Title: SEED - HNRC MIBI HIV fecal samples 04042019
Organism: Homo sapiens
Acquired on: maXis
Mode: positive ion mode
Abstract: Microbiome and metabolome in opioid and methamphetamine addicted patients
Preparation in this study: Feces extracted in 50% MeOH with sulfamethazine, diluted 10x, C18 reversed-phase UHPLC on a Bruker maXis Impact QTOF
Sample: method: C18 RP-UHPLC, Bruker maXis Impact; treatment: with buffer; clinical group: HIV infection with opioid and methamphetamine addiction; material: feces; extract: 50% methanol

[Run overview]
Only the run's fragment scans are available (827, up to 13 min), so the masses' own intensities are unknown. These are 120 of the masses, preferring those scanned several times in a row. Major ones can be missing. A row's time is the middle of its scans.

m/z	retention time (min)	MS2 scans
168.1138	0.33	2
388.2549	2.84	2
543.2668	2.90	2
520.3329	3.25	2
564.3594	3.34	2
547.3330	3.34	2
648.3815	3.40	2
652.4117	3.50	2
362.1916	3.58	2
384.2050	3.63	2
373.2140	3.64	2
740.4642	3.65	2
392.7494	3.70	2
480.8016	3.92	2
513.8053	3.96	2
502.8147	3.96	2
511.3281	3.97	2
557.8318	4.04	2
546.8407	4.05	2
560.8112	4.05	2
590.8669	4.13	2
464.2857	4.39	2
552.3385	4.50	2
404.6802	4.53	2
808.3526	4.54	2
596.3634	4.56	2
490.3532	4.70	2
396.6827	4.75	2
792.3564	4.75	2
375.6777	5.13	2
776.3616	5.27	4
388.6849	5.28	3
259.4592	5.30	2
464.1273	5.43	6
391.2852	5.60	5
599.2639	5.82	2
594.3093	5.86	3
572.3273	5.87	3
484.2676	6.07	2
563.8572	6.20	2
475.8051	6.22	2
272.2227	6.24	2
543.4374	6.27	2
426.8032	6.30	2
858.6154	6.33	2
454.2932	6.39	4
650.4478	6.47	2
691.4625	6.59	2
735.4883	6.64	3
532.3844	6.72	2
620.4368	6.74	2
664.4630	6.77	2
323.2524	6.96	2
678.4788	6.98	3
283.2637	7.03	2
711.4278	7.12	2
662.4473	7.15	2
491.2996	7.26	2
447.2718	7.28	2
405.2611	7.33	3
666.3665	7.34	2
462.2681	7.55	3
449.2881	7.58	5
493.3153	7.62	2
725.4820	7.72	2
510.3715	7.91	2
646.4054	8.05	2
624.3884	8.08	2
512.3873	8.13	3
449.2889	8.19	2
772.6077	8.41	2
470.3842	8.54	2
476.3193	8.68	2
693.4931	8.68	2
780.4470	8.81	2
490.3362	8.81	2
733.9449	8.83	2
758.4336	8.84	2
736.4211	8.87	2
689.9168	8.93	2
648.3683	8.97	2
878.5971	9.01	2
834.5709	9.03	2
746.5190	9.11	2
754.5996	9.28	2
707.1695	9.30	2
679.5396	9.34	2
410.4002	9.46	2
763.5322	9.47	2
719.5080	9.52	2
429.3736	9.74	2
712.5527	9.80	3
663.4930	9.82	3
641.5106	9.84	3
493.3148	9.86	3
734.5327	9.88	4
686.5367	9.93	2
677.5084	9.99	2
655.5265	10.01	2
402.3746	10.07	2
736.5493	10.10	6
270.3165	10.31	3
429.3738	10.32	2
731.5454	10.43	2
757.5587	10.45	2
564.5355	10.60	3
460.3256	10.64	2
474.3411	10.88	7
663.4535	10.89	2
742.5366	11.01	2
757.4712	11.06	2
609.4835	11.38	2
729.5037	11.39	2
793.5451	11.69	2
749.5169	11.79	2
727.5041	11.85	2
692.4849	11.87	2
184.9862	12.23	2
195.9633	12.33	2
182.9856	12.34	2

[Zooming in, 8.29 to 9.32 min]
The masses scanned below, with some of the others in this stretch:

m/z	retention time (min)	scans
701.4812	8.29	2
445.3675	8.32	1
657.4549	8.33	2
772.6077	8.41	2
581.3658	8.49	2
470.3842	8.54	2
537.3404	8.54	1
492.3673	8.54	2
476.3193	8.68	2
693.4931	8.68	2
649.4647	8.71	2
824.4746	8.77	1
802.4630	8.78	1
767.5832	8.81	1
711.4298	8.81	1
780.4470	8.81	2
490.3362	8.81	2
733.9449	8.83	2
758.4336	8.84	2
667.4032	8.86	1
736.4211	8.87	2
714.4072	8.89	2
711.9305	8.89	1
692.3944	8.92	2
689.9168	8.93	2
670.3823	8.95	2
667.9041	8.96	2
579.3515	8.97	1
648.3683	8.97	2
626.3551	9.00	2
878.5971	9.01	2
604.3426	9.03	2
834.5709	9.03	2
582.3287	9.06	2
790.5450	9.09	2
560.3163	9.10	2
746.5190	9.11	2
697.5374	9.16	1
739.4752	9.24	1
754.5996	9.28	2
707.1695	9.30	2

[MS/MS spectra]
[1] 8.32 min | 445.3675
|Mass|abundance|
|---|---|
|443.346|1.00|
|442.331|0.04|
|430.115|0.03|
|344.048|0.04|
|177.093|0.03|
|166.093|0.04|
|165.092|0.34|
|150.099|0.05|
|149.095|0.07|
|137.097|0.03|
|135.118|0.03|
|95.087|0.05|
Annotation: Best ion formula, uncertain: C29H49O3+. This ion alone may not settle the call. Much of the strong signal is not assigned to this ion.

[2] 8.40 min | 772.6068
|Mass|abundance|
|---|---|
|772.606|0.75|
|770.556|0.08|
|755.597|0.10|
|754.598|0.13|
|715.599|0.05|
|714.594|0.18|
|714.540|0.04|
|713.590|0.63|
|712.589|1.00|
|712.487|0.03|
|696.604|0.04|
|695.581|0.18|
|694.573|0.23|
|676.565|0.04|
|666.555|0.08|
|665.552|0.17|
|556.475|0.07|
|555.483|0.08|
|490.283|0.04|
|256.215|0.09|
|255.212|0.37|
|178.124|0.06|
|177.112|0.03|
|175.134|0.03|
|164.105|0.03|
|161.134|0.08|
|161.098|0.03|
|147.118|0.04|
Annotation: Precursor loses H2O to 754.598, C2H4O2 to 712.589. Low-mass fragments fit 161.134 C12H17+.

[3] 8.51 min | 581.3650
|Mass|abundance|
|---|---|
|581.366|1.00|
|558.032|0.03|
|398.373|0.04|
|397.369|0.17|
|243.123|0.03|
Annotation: Best ion formula, uncertain: C30H54NaO9+. This ion alone may not settle the call. Confidence 0.51.
Fragment ions: m/z 243.123 C12H19O5+; m/z 397.369 C25H49O3+; m/z 581.366 C30H54NaO9+ precursor

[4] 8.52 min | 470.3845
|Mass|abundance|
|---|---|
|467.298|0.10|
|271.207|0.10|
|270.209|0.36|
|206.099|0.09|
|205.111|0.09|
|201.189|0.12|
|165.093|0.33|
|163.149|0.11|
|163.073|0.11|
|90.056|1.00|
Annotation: Ion C27H52NO5+, likely [M+H]+ of C27H51NO5; structure open. Confidence 0.92. Class: Carboxylic acids and derivatives.
Fragment ions: m/z 90.056 C3H8NO2+; m/z 163.149 C12H19+; m/z 270.209 C15H28NO3+

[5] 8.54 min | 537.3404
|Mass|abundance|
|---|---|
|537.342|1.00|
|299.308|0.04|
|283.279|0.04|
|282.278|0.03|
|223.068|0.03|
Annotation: Best ion formula, uncertain: C28H50NaO8+. This ion alone may not settle the call.

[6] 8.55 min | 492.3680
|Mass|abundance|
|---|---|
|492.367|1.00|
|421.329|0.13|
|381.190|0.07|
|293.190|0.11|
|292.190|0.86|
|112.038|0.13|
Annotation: Appears at about the same time as scan 4, and together they fit one molecule, C27H51NO5, as [M+H]+ there and [M+Na]+ here. The ion is then C27H51NNaO5+.
Fragment ions: m/z 112.038 C3H7NNaO2+; m/z 292.190 C15H27NNaO3+; m/z 421.329 C24H46NaO4+ loss of C3H5NO; m/z 492.367 C27H51NNaO5+ precursor

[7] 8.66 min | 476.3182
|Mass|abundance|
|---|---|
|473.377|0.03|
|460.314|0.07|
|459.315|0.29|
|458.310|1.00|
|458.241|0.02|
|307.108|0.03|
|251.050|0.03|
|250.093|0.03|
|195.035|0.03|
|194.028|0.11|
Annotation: Best ion formula, uncertain: C28H46NO3S+. Confidence 0.53.
Fragment ions: m/z 194.028 C9H8NO2S+; m/z 458.310 C28H44NO2S+ loss of H2O

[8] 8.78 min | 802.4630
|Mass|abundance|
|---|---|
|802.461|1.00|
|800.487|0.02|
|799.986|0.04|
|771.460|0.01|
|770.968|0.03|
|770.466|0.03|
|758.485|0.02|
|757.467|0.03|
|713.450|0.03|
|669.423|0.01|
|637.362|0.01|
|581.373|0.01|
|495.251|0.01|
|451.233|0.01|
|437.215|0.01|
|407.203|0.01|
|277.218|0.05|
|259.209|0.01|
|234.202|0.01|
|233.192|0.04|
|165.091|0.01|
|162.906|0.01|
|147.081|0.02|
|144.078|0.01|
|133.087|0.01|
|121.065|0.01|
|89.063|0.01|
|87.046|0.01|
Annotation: Not annotated.

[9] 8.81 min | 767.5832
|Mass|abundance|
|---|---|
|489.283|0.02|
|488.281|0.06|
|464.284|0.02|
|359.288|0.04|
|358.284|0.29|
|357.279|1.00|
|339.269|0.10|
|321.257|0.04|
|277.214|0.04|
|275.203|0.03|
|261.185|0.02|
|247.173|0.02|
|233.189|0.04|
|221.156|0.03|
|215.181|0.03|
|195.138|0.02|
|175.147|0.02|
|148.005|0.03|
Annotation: Ion C48H79O7+, likely [M+H]+ of C48H78O7; structure open. Confidence 0.89. Class: Steroids and steroid derivatives.
Candidates for C48H78O7 [M+H]+, with the chance of each: 12% CC(CCC(=O)OC1CCC2(C)C(C1)CC(O)C1C2CCC2(C)C(C(C)CCC(=O)O)CCC12)C1CCC2C3C(O)CC4CC(O)CCC4(C)C3CCC12C; 8% CC(CCC(=O)OC1CCC2(C)C(CCC3C2CC(O)C2(C)C(C(C)CCC(=O)O)CCC32)C1)C1CCC2C3CCC4CC(O)CCC4(C)C3CC(O)C12C; 3% CC(CCC(=O)O)C1CCC2C3C(O)CC4CC(OC(=O)CCC(C)C5CCC6C7CCC8CC(O)CCC8(C)C7CC(O)C56C)CCC4(C)C3CCC12C; 3% CC(CCC(=O)OC1CCC2(C)C(C1)CC(O)C1C2CCC2(C)C(C(C)CCC(=O)O)CCC12)C1CCC2C3CC(O)C4CC(O)CCC4(C)C3CCC12C; 3% CC(CCC(=O)OC1CC2CC(O)CCC2(C)C2CCC3(C)C(C(C)CCC(=O)O)CCC3C12)C1CCC2C3C(O)CC4CC(O)CCC4(C)C3CCC12C; 71% something else
Fragment ions: m/z 339.269 C24H35O+; m/z 357.279 C24H37O2+

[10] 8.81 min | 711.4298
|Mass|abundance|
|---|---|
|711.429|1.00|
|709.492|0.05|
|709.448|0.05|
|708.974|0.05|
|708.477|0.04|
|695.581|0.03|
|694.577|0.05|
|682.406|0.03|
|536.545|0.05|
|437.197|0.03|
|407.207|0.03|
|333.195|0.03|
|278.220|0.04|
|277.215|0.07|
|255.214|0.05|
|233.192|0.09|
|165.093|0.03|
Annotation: Best ion formula, uncertain: C36H64NaO12+. This ion alone may not settle the call.

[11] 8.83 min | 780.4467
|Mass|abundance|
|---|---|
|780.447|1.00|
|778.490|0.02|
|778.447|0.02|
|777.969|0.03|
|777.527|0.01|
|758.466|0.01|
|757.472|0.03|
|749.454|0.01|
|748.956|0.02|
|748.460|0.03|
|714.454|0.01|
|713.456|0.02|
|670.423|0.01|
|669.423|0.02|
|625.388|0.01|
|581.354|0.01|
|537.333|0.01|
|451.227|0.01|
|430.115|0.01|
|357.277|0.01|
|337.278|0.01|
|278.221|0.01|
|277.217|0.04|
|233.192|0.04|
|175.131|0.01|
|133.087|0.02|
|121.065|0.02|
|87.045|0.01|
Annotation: Low-mass fragments fit 87.045 C4H7O2+.

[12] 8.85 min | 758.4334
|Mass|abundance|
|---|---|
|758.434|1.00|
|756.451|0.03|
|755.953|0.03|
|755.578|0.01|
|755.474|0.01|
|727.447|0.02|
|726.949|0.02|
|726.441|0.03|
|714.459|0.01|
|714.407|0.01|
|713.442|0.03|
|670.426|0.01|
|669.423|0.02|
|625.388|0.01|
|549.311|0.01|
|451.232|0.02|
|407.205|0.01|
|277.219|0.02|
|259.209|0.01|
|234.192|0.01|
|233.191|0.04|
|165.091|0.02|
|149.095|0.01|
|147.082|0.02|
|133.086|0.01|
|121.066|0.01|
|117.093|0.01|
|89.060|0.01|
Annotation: Low-mass fragments fit 121.066 C8H9O+, 89.060 C4H9O2+. Often a marker: 89.060 (polyethylene glycol unit); isomers are possible.

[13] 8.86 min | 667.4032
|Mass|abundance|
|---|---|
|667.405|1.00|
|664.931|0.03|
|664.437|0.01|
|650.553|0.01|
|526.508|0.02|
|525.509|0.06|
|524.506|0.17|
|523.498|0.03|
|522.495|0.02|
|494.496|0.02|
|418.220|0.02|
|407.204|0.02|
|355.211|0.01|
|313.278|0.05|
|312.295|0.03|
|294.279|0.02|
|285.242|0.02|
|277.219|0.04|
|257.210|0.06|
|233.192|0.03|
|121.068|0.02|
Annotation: Best ion formula, uncertain: C34H60NaO11+. This ion alone may not settle the call.

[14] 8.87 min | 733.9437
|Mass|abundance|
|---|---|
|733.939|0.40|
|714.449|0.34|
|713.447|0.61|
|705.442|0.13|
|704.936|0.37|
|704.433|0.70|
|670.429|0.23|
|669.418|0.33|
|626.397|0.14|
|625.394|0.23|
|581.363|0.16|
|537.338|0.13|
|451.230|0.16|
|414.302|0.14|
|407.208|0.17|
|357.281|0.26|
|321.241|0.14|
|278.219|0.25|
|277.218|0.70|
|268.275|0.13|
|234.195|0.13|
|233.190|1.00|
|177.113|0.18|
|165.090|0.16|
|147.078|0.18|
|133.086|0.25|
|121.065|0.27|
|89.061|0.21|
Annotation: Low-mass fragments fit 89.061 C4H9O2+. Often a marker: 89.061 (polyethylene glycol unit); isomers are possible.

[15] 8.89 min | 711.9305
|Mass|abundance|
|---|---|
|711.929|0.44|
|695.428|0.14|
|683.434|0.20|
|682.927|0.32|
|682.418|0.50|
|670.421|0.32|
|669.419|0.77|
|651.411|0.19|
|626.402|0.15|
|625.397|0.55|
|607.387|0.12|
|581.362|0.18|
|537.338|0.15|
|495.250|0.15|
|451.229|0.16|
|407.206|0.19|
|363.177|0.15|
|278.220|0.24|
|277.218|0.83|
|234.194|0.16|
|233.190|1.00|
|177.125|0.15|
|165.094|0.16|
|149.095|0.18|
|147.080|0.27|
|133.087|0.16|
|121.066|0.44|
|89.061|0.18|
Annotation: Low-mass fragments fit 121.066 C8H9O+, 89.061 C4H9O2+. Often a marker: 89.061 (polyethylene glycol unit); isomers are possible.

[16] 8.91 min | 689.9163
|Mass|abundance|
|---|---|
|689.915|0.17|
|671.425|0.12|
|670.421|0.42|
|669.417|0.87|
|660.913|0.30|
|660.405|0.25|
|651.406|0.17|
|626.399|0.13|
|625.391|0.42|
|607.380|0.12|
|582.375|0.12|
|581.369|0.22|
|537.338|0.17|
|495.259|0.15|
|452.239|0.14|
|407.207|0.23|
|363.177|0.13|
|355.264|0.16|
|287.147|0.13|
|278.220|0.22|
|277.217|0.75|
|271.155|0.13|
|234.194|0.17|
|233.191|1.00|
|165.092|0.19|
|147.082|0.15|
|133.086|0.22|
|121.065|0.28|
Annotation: Low-mass fragments fit 121.065 C8H9O+.

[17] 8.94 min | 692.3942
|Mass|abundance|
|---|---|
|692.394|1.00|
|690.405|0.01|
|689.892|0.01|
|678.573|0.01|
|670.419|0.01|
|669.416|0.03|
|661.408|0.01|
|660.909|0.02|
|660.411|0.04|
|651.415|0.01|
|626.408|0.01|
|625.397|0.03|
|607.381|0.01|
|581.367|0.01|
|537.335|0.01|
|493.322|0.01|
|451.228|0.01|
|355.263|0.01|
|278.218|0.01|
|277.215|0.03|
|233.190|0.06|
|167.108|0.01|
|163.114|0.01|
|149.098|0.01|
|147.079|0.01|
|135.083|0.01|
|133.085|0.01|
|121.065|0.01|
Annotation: Low-mass fragments fit 167.108 C10H15O2+, 149.098 C10H13O+.

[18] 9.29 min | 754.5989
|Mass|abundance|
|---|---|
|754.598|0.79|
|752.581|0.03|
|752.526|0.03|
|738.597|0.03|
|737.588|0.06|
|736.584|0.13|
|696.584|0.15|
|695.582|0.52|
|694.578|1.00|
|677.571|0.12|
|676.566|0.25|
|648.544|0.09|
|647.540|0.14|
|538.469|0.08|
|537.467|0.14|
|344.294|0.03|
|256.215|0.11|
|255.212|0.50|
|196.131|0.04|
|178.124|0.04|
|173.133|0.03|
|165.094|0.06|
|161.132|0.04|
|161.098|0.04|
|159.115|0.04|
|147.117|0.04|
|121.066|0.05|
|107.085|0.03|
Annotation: Precursor loses C2H4O2 to 694.578. Low-mass fragments fit 121.066 C8H9O+.

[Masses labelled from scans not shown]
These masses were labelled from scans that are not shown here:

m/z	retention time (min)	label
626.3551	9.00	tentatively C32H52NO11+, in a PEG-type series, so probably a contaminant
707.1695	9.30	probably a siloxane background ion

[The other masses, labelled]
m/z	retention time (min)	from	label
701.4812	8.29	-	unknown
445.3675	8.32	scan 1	tentatively C29H49O3+ (the spectrum may be mixed)
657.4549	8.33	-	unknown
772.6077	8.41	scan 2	unknown
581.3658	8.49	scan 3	tentatively C30H54NaO9+
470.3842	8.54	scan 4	probably C27H51NO5 [M+H]+
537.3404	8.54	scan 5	tentatively C28H50NaO8+
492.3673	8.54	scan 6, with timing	probably [M+Na]+ of the molecule that gives 470.3842 (C27H51NO5)
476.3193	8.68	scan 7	tentatively C28H46NO3S+
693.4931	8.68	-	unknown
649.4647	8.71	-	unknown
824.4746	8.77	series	probably a PEG-type polymer or detergent, one of a series with steps of C2H4O
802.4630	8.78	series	probably a PEG-type polymer or detergent, one of a series with steps of C2H4O
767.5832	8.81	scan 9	probably C48H78O7 [M+H]+
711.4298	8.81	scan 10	tentatively C36H64NaO12+
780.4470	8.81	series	probably a PEG-type polymer or detergent, one of a series with steps of C2H4O
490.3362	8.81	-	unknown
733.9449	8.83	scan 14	unknown
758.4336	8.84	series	probably a PEG-type polymer or detergent, one of a series with steps of C2H4O
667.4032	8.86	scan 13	tentatively C34H60NaO11+
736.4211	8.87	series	probably a PEG-type polymer or detergent, one of a series with steps of C2H4O
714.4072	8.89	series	probably a PEG-type polymer or detergent, one of a series with steps of C2H4O
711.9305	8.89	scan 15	unknown
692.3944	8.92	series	probably a PEG-type polymer or detergent, one of a series with steps of C2H4O
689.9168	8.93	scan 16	unknown
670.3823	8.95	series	probably a PEG-type polymer or detergent, one of a series with steps of C2H4O
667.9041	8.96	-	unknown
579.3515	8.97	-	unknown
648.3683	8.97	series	probably a PEG-type polymer or detergent, one of a series with steps of C2H4O
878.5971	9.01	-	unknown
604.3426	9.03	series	probably a PEG-type polymer or detergent, one of a series with steps of C2H4O
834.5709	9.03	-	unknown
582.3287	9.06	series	probably a PEG-type polymer or detergent, one of a series with steps of C2H4O
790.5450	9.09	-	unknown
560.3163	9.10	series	probably a PEG-type polymer or detergent, one of a series with steps of C2H4O
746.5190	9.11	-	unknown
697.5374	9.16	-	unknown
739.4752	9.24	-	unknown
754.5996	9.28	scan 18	unknown

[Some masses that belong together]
- At 8.54 min, 2 masses probably come from one molecule, C27H51NO5: 470.3842 [M+H]+ and 492.3673 [M+Na]+.